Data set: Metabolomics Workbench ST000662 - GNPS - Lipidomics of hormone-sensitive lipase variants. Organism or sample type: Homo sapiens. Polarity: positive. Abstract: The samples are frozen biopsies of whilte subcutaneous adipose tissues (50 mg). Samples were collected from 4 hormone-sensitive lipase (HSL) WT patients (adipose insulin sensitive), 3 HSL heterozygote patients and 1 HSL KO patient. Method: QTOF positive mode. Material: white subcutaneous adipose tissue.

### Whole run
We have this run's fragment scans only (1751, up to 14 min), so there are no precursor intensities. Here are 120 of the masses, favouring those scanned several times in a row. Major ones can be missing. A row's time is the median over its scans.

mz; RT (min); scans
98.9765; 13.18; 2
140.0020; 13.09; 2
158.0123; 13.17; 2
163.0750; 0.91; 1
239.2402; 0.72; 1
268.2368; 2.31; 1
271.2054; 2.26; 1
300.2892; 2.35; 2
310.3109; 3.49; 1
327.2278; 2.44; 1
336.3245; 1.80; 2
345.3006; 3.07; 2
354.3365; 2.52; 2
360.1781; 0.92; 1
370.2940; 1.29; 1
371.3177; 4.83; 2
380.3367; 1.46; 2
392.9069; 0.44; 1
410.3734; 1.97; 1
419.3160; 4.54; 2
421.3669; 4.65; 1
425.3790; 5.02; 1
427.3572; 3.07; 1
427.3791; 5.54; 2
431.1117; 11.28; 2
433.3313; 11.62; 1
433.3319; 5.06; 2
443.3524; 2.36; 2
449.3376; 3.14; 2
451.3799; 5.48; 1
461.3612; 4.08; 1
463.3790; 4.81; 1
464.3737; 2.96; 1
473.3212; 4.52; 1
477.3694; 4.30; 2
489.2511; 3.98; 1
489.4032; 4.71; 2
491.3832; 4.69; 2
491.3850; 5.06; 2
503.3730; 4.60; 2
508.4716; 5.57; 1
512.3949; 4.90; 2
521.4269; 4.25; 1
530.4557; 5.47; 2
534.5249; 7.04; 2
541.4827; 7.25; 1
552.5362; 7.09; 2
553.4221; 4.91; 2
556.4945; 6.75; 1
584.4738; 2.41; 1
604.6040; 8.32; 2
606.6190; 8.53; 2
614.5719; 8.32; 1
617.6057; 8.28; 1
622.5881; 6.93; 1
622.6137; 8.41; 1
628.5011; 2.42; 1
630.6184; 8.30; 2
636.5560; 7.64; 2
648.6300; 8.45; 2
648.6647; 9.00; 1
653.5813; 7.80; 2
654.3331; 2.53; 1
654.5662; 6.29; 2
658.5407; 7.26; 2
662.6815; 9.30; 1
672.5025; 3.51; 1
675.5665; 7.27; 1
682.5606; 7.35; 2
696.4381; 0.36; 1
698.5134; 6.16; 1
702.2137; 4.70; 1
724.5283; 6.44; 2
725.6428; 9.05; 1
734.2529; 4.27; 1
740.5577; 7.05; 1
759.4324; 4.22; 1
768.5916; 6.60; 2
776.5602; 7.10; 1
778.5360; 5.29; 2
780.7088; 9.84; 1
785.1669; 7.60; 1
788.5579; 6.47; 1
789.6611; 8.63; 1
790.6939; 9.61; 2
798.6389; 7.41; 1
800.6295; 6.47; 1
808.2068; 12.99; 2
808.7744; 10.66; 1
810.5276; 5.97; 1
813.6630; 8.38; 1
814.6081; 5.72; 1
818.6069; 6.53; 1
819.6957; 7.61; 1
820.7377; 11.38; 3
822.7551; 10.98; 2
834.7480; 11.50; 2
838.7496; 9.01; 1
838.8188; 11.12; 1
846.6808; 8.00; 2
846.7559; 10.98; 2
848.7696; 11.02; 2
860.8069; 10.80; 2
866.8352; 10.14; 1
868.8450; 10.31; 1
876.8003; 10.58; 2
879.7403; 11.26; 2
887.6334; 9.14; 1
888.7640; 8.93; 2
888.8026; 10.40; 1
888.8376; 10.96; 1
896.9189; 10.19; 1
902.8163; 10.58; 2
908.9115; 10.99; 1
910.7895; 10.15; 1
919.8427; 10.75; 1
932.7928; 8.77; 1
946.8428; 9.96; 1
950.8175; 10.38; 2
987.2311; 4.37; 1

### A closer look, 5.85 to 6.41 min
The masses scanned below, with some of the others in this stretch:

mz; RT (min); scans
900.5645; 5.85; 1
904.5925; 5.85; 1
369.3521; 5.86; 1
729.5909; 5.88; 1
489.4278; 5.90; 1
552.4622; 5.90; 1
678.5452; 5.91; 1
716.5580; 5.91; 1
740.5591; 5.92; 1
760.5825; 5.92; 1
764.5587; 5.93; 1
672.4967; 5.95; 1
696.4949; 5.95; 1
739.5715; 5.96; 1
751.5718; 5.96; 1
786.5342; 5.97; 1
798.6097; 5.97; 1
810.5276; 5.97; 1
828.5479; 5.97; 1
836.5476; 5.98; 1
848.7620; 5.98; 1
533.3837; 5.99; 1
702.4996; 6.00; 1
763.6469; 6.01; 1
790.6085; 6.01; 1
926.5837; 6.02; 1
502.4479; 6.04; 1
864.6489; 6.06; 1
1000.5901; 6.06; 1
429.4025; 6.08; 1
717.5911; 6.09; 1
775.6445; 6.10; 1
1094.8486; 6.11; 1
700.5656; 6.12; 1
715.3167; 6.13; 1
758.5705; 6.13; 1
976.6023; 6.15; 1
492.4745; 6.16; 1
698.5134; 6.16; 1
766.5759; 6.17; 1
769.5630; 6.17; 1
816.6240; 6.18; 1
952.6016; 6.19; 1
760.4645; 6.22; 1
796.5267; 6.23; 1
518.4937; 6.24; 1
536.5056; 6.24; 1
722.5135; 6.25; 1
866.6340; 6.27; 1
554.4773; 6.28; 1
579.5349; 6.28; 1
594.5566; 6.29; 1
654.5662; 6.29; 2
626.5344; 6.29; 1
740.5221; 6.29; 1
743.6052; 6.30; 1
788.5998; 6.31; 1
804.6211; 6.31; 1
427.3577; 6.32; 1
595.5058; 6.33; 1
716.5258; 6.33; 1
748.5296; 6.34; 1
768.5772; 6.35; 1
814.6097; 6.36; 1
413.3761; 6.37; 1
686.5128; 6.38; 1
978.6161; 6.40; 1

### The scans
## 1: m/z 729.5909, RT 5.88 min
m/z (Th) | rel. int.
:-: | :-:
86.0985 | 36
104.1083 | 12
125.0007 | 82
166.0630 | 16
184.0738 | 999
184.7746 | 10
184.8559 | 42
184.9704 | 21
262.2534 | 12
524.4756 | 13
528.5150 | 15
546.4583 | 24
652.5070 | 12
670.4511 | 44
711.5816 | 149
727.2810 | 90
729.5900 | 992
Fragments are those of a sphingomyelin. Mass fits SM 36:2;O2, C41H81N2O6P, as [M+H]+. Sum composition; the individual chains are not resolved.
Peaks: 729.5900 C41H82N2O6P+ precursor; 711.5816 C41H80N2O5P+; 184.0738 C5H15NO4P+; 125.0007 C2H6O4P+

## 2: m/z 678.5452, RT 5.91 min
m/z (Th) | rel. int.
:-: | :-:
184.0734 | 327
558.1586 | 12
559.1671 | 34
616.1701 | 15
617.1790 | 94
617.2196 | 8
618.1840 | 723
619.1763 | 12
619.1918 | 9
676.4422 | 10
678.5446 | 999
Tentative composition C37H77NO7P+.

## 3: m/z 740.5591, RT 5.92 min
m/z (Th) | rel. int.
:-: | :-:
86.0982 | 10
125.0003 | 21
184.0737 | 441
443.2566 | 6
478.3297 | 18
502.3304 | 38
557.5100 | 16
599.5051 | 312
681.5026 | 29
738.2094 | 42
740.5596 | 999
Level 3: PC O-34:4 | C42H78NO7P | [M+H]+. Sum composition; the individual chains are not resolved.
Peaks: 740.5596 C42H79NO7P+ precursor; 599.5051 C39H67O4+; 502.3304 C26H49NO6P+; 184.0737 C5H15NO4P+; 125.0003 C2H6O4P+

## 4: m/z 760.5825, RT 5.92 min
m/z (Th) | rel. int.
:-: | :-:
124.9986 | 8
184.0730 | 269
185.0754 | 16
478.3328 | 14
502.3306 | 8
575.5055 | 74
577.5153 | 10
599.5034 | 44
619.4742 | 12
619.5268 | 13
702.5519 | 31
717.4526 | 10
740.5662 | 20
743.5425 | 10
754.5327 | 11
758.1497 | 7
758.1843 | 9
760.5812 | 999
[M+H]+ of PC 34:1, C42H82NO8P (rule-based lipid annotation). Only the total of carbons and double bonds is known.
Peaks: 760.5812 C42H83NO8P+ precursor; 619.4742 C34H68O7P+; 599.5034 C39H67O4+; 575.5055 C37H67O4+; 478.3328 C24H49NO6P+; 184.0730 C5H15NO4P+

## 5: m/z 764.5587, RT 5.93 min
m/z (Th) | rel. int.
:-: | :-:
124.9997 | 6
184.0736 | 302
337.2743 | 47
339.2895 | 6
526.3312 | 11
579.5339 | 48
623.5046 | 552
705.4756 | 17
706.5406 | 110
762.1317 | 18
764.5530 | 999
ether phosphatidylcholine; PC O-36:6; C44H78NO7P; [M+H]+.
Peaks: 764.5530 C44H79NO7P+ precursor; 579.5339 C37H71O4+; 337.2743 C21H37O3+; 184.0736 C5H15NO4P+

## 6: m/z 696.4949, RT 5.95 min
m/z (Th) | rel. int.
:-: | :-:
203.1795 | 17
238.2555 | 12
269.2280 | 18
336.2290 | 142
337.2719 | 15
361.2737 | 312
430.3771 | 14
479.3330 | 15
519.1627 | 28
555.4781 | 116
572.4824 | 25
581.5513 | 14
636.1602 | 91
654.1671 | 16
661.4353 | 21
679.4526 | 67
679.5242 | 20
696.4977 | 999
Tentatively the lipid PE O-34:5 (C39H70NO7P, [M+H]+).
Peaks: 696.4977 C39H71NO7P+ precursor; 572.4824 C33H67NO4P+; 555.4781 C37H63O3+; 479.3330 C28H48O4P+; 361.2737 C23H37O3+; 336.2290 C16H35NO4P+; 269.2280 C20H29+; 203.1795 C15H23+

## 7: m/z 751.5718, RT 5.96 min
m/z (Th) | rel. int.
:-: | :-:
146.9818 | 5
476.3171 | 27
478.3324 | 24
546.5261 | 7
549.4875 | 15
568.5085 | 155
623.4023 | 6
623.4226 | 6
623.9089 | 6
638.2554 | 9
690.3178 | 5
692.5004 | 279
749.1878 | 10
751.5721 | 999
Elutes with scan 1, and together they fit one molecule, C41H81N2O6P, as [M+H]+ there and [M+Na]+ here. [M+Na]+ of SM 36:2;O2, C41H81N2O6P.
Peaks: 751.5721 C41H81N2NaO6P+ precursor; 692.5004 C38H72NNaO6P+; 478.3324 C24H49NO6P+; 476.3171 C24H47NO6P+

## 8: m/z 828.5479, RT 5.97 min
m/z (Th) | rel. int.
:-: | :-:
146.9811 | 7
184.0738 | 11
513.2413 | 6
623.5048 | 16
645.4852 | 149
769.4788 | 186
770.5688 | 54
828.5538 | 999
Ion C46H80NNaO8P+, likely [M+Na]+ of C46H80NO8P; structure open.
Peaks: 828.5538 C46H80NNaO8P+ precursor; 769.4788 C43H71NaO8P+

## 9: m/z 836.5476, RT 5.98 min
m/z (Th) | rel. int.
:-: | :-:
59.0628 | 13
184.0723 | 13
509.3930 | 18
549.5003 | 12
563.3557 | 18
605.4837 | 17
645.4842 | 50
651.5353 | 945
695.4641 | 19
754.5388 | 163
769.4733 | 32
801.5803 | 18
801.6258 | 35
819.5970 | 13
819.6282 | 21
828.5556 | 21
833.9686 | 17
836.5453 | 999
PS 40:6, C46H78NO10P, [M+H]+; phosphatidylserine by its class-specific fragments. Sum composition; the individual chains are not resolved.
Peaks: 836.5453 C46H79NO10P+ precursor; 754.5388 C42H77NO8P+

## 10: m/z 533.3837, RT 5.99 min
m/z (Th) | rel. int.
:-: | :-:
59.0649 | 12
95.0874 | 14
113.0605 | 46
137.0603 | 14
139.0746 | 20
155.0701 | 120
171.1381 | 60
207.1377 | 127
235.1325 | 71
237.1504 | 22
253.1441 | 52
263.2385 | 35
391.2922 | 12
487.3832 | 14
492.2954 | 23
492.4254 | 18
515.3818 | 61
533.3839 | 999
Tentative composition C32H53O6+.
Peaks: 533.3839 C32H53O6+ precursor; 263.2385 C18H31O+; 253.1441 C14H21O4+; 237.1504 C14H21O3+; 235.1325 C14H19O3+; 207.1377 C13H19O2+; 171.1381 C10H19O2+; 155.0701 C8H11O3+; 139.0746 C8H11O2+; 137.0603 C8H9O2+; 113.0605 C6H9O2+

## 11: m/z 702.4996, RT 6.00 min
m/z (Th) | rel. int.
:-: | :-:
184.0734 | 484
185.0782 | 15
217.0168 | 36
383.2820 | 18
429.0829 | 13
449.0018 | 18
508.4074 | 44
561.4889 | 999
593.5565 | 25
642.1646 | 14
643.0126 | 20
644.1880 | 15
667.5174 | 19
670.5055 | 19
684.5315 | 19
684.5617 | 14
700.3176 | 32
Ranked ion formulas (unconfirmed): C38H72NO8S+, score 0.11. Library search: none.

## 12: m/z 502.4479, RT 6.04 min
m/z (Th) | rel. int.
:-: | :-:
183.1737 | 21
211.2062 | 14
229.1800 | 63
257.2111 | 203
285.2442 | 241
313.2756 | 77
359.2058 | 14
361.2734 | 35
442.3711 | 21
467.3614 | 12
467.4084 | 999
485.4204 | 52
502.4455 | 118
DG 12:0_14:0, C29H56O5, [M+NH4]+; diacylglycerol by its class-specific fragments. The spectrum gives chain length, not branching or attachment site.
Peaks: 502.4455 C29H60NO5+ precursor; 485.4204 C29H57O5+; 467.4084 C29H55O4+; 313.2756 C19H37O3+; 285.2442 C17H33O3+; 257.2111 C15H29O3+; 229.1800 C13H25O3+

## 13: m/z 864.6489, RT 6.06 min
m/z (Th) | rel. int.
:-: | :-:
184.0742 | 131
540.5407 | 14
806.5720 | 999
Tentative composition C50H91NO8P+.
Peaks: 806.5720 C46H81NO8P+; 184.0742 C5H15NO4P+

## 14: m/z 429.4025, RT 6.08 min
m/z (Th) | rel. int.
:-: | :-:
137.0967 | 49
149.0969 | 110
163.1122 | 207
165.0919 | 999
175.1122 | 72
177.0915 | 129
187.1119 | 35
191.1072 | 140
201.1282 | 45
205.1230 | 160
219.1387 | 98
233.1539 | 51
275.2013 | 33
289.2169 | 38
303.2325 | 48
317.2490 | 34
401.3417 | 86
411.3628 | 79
Ranked ion formulas (unconfirmed): C25H53N2O3+, score 0.11. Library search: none.

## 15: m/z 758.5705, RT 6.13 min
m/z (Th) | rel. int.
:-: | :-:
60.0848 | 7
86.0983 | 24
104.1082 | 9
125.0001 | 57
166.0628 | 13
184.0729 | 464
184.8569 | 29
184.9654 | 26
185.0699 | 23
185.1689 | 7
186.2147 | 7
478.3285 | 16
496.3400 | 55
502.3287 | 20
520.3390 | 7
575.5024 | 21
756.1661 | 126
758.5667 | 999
[M+H]+ of PC 34:2, C42H80NO8P (rule-based lipid annotation).
Peaks: 758.5667 C42H81NO8P+ precursor; 575.5024 C37H67O4+; 502.3287 C26H49NO6P+; 496.3400 C24H51NO7P+; 184.0729 C5H15NO4P+; 125.0001 C2H6O4P+

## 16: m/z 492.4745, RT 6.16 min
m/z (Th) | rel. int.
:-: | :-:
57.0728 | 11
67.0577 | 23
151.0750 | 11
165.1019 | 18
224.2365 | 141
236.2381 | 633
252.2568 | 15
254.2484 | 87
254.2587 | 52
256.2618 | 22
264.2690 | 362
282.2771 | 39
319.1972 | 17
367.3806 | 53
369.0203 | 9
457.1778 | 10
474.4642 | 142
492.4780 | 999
Tentatively the lipid Cer 32:1;O2 (C32H63NO3, [M+H-H2O]+).
Peaks: 492.4780 C32H62NO2+ precursor; 264.2690 C18H34N+; 254.2484 C16H32NO+; 236.2381 C16H30N+; 224.2365 C15H30N+

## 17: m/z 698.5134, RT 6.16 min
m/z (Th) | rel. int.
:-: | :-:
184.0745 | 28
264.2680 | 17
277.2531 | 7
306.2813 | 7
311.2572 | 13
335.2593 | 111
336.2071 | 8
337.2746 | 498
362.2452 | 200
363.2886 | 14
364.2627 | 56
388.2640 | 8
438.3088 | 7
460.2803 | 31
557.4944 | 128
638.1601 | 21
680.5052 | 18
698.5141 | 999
The ion is C39H73NO7P+.
Peaks: 698.5141 C39H73NO7P+ precursor; 557.4944 C37H65O3+; 460.2803 C23H43NO6P+; 362.2452 C18H37NO4P+; 337.2746 C21H37O3+; 335.2593 C21H35O3+; 184.0745 C5H15NO4P+

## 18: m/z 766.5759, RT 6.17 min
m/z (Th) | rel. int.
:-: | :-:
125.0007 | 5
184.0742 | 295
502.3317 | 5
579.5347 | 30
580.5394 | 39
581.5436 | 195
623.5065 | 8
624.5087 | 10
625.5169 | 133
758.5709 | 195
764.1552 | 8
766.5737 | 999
[M+H]+ of PC O-36:5, C44H80NO7P (rule-based lipid annotation).
Peaks: 766.5737 C44H81NO7P+ precursor; 579.5347 C37H71O4+; 184.0742 C5H15NO4P+

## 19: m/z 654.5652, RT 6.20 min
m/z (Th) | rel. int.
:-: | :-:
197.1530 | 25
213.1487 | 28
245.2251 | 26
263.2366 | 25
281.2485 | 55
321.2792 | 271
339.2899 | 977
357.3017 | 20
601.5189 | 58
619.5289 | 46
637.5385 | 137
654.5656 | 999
Ion C39H76NO6+, likely [M+NH4]+ of C39H72O6; structure open. Class: Fatty Acyls.
Peaks: 654.5656 C39H76NO6+ precursor; 637.5385 C39H73O6+; 619.5289 C39H71O5+; 601.5189 C39H69O4+; 339.2899 C21H39O3+; 321.2792 C21H37O2+; 281.2485 C18H33O2+
Ranked candidates for C39H72O6 [M+NH4]+: 0.21 CCCCCCCCC1OC1CCCCCCCC(=O)OCC(C)OC(=O)CCCCCCCC1OC1CCCCCCCC; 0.18 CCCCCCCCC1OC1CCCCCCCC(=O)OCCCOC(=O)CCCCCCCC1OC1CCCCCCCC; 0.05 CCCCCCC(O)CC=CCCCCCCCC(=O)OCCCOC(=O)CCCCCCCC=CCC(O)CCCCCC; 0.56 not listed

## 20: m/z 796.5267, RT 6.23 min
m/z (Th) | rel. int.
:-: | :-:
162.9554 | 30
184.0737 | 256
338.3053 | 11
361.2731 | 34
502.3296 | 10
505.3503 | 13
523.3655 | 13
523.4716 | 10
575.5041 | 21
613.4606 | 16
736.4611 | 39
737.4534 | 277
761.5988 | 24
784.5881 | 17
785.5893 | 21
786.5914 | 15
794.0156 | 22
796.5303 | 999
Tentative composition C42H80KNO8P+.
Peaks: 796.5303 C42H80KNO8P+ precursor; 737.4534 C39H71KO8P+; 575.5041 C37H67O4+; 361.2731 C23H37O3+; 338.3053 C21H40NO2+; 162.9554 C2H5KO4P+

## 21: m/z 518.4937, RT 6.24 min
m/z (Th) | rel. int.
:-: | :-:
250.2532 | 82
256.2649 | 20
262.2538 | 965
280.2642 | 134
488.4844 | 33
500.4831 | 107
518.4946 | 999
The ion is C34H64NO2+.
Peaks: 518.4946 C34H64NO2+ precursor; 500.4831 C34H62NO+; 280.2642 C18H34NO+; 262.2538 C18H32N+; 250.2532 C17H32N+

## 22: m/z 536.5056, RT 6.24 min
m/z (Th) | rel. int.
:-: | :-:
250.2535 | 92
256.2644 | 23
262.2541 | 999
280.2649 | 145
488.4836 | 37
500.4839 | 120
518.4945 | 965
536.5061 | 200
Ion C34H66NO3+, likely [M+H]+ of C34H65NO3; structure open.
Peaks: 536.5061 C34H66NO3+ precursor; 518.4945 C34H64NO2+; 500.4839 C34H62NO+; 280.2649 C18H34NO+; 262.2541 C18H32N+; 250.2535 C17H32N+

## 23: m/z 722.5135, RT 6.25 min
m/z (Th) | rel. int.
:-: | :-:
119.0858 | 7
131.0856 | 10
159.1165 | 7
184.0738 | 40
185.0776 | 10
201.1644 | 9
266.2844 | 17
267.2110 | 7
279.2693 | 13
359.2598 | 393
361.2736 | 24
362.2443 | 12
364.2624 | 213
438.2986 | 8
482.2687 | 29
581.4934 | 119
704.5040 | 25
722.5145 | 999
The ion is C41H73NO7P+. Class: Glycerophospholipids.
Peaks: 722.5145 C41H73NO7P+ precursor; 704.5040 C41H71NO6P+; 581.4934 C39H65O3+; 482.2687 C25H41NO6P+; 361.2736 C23H37O3+; 359.2598 C23H35O3+; 266.2844 C18H36N+; 184.0738 C5H15NO4P+

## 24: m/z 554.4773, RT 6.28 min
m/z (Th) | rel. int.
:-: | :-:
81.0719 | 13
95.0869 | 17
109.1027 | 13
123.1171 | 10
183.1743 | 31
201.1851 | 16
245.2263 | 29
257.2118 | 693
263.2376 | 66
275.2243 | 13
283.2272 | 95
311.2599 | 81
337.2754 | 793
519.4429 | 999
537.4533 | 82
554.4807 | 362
Lipid: DG 12:0_18:2 (C33H60O5, [M+NH4]+).
Peaks: 554.4807 C33H64NO5+ precursor; 537.4533 C33H61O5+; 519.4429 C33H59O4+; 337.2754 C21H37O3+; 311.2599 C19H35O3+; 283.2272 C17H31O3+; 263.2376 C18H31O+; 257.2118 C15H29O3+

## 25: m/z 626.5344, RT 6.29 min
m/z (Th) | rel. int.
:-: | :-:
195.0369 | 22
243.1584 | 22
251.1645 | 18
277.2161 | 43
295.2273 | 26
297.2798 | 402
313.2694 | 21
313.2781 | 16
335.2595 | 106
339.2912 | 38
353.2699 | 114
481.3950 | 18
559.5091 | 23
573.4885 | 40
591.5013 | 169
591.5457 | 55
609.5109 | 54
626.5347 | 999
Tentative composition C37H72NO6+. Class: Glycerolipids.
Peaks: 626.5347 C37H72NO6+ precursor; 609.5109 C37H69O6+; 591.5013 C37H67O5+; 573.4885 C37H65O4+; 353.2699 C21H37O4+; 339.2912 C21H39O3+; 335.2595 C21H35O3+; 297.2798 C19H37O2+; 295.2273 C18H31O3+; 277.2161 C18H29O2+; 251.1645 C15H23O3+; 243.1584 C13H23O4+

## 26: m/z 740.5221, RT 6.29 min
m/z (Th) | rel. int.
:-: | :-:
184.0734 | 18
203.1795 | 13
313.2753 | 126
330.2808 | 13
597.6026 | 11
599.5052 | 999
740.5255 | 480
PE 36:4, C41H74NO8P, [M+H]+; phosphatidylethanolamine by its class-specific fragments.
Peaks: 740.5255 C41H75NO8P+ precursor; 599.5052 C39H67O4+; 313.2753 C19H37O3+

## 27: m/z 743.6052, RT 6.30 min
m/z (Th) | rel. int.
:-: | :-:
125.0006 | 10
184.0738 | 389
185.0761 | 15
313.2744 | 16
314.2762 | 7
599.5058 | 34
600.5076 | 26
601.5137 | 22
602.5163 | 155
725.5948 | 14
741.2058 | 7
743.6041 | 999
sphingomyelin; SM 37:2;O2; C42H83N2O6P; [M+H]+. Sum composition; the individual chains are not resolved.
Peaks: 743.6041 C42H84N2O6P+ precursor; 313.2744 C19H37O3+; 184.0738 C5H15NO4P+

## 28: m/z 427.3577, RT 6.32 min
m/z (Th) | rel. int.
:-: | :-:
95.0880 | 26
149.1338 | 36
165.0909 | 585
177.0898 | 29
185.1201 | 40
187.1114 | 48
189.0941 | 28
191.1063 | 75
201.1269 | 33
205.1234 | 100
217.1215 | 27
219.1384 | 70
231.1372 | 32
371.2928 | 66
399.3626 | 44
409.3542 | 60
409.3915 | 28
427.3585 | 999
Tentative composition C29H47O2+.
Peaks: 427.3585 C29H47O2+ precursor; 399.3626 C28H47O+; 371.2928 C25H39O2+; 231.1372 C15H19O2+; 219.1384 C14H19O2+; 217.1215 C14H17O2+; 205.1234 C13H17O2+; 201.1269 C14H17O+; 191.1063 C12H15O2+; 187.1114 C13H15O+; 165.0909 C10H13O2+; 149.1338 C11H17+
Ranked candidates for C29H46O2 [M+H]+: 0.24 CC(C)=CCCC(C)=CCCC(C)CCCC1(C)CCc2c(C)c(O)c(C)c(C)c2O1; 0.16 CC(C)CCCC(C)C1CCC2C3C(=O)C=C4C(C)(C)C(=O)CCC4(C)C3CCC12C; 0.05 CC(C)CCCC(C)C1CCC2C3CC=C4C(C)(C)C(=O)CC(=O)C4(C)C3CCC12C; 0.03 CC(C)CCCC(C)C1CCC2(C)C3=C(CCC12C)C1(C)CCC(=O)C(C)C1CC3=O; 0.52 not listed

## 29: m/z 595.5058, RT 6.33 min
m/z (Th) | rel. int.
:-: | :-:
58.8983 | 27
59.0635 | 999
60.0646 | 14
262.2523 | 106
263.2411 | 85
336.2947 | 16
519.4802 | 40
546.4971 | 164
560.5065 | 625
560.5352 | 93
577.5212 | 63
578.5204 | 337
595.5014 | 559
The ion is C35H67N2O5+. Another ion of the same compound would help confirm this.

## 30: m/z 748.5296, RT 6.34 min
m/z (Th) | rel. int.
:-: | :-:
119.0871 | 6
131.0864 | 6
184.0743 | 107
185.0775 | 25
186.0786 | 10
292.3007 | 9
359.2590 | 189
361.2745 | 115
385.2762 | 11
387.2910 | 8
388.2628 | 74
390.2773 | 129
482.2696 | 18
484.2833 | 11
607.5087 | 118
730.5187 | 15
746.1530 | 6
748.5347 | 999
The ion is C43H75NO7P+.
Peaks: 748.5347 C43H75NO7P+ precursor; 730.5187 C43H73NO6P+; 484.2833 C25H43NO6P+; 482.2696 C25H41NO6P+; 387.2910 C25H39O3+; 385.2762 C25H37O3+; 361.2745 C23H37O3+; 359.2590 C23H35O3+; 292.3007 C20H38N+; 184.0743 C5H15NO4P+

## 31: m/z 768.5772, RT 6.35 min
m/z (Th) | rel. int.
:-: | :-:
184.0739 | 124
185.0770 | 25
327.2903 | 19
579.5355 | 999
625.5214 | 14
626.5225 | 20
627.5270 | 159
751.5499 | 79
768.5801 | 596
Fragments are those of a phosphatidylglycerol (or its isomer BMP). Mass fits PG 34:0, C40H79O10P, as [M+NH4]+.
Peaks: 768.5801 C40H83NO10P+ precursor; 751.5499 C40H80O10P+; 579.5355 C37H71O4+

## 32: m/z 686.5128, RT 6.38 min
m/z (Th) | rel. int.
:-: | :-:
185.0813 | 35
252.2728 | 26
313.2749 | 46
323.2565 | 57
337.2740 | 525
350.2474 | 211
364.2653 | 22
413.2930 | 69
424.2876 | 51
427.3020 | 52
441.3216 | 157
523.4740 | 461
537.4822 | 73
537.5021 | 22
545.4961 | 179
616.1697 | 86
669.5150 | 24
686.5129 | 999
Tentative composition C38H73NO7P+.
Peaks: 686.5129 C38H73NO7P+ precursor; 545.4961 C36H65O3+; 523.4740 C33H63O4+; 364.2653 C25H34NO+; 337.2740 C21H37O3+; 323.2565 C20H35O3+; 313.2749 C19H37O3+; 185.0813 C9H13O4+

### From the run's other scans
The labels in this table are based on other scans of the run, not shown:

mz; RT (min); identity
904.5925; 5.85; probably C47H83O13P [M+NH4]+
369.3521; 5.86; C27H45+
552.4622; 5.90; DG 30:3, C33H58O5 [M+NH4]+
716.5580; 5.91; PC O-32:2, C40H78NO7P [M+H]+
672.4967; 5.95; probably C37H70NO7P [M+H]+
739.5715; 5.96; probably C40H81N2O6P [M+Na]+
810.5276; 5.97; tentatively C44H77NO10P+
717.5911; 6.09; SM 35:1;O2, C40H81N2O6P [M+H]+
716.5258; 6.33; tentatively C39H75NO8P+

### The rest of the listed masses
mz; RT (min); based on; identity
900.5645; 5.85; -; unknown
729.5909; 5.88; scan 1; SM 36:2;O2, C41H81N2O6P [M+H]+
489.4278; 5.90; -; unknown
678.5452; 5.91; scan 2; tentatively C37H77NO7P+
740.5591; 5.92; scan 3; PC O-34:4, C42H78NO7P [M+H]+
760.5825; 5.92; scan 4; PC 34:1, C42H82NO8P [M+H]+
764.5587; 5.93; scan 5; PC O-36:6, C44H78NO7P [M+H]+
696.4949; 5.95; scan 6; tentatively PE O-34:5, C39H70NO7P [M+H]+
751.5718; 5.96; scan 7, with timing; probably [M+Na]+ of the molecule that gives 729.5909 (SM 36:2;O2)
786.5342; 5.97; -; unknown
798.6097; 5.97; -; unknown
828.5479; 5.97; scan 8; probably C46H80NO8P [M+Na]+
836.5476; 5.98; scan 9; PS 40:6, C46H78NO10P [M+H]+
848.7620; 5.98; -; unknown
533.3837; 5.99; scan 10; tentatively C32H53O6+
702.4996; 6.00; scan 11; unknown
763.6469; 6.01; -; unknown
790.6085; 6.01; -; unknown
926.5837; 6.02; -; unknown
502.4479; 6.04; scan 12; DG 12:0_14:0, C29H56O5 [M+NH4]+
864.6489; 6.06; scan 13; tentatively C50H91NO8P+
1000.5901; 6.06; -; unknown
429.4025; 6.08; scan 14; unknown
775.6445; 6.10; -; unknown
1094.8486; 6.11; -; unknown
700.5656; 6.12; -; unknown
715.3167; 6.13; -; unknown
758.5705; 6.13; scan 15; PC 34:2, C42H80NO8P [M+H]+
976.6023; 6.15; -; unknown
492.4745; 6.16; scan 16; tentatively Cer 32:1;O2, C32H63NO3 [M+H-H2O]+
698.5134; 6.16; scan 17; C39H73NO7P+
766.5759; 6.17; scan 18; PC O-36:5, C44H80NO7P [M+H]+
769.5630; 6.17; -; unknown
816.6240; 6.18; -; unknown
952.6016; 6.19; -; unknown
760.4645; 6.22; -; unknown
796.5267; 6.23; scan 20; tentatively C42H80KNO8P+
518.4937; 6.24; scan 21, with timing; probably [M+H-H2O]+ of the molecule that gives 536.5056 (C34H65NO3)
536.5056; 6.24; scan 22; probably C34H65NO3 [M+H]+
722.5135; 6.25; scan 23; C41H73NO7P+
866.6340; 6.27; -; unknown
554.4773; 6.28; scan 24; DG 12:0_18:2, C33H60O5 [M+NH4]+
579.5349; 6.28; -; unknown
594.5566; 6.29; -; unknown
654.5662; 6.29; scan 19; probably C39H72O6 [M+NH4]+
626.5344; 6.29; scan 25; tentatively C37H72NO6+
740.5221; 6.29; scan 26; PE 36:4, C41H74NO8P [M+H]+
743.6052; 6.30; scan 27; SM 37:2;O2, C42H83N2O6P [M+H]+
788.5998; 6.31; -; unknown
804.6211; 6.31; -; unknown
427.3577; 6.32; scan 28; tentatively C29H47O2+
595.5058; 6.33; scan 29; probably C35H67N2O5+
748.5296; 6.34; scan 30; C43H75NO7P+
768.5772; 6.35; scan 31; PG 34:0 or its isomer BMP, C40H79O10P [M+NH4]+
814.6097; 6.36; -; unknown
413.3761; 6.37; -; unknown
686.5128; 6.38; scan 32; tentatively C38H73NO7P+
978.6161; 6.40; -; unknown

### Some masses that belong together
- At 5.88 min, 2 masses probably come from one molecule, SM 36:2;O2 (C41H81N2O6P): 729.5909 [M+H]+ and 751.5718 [M+Na]+.
- At 6.24 min, 2 masses probably come from one molecule, C34H65NO3: 536.5056 [M+H]+ and 518.4937 [M+H-H2O]+.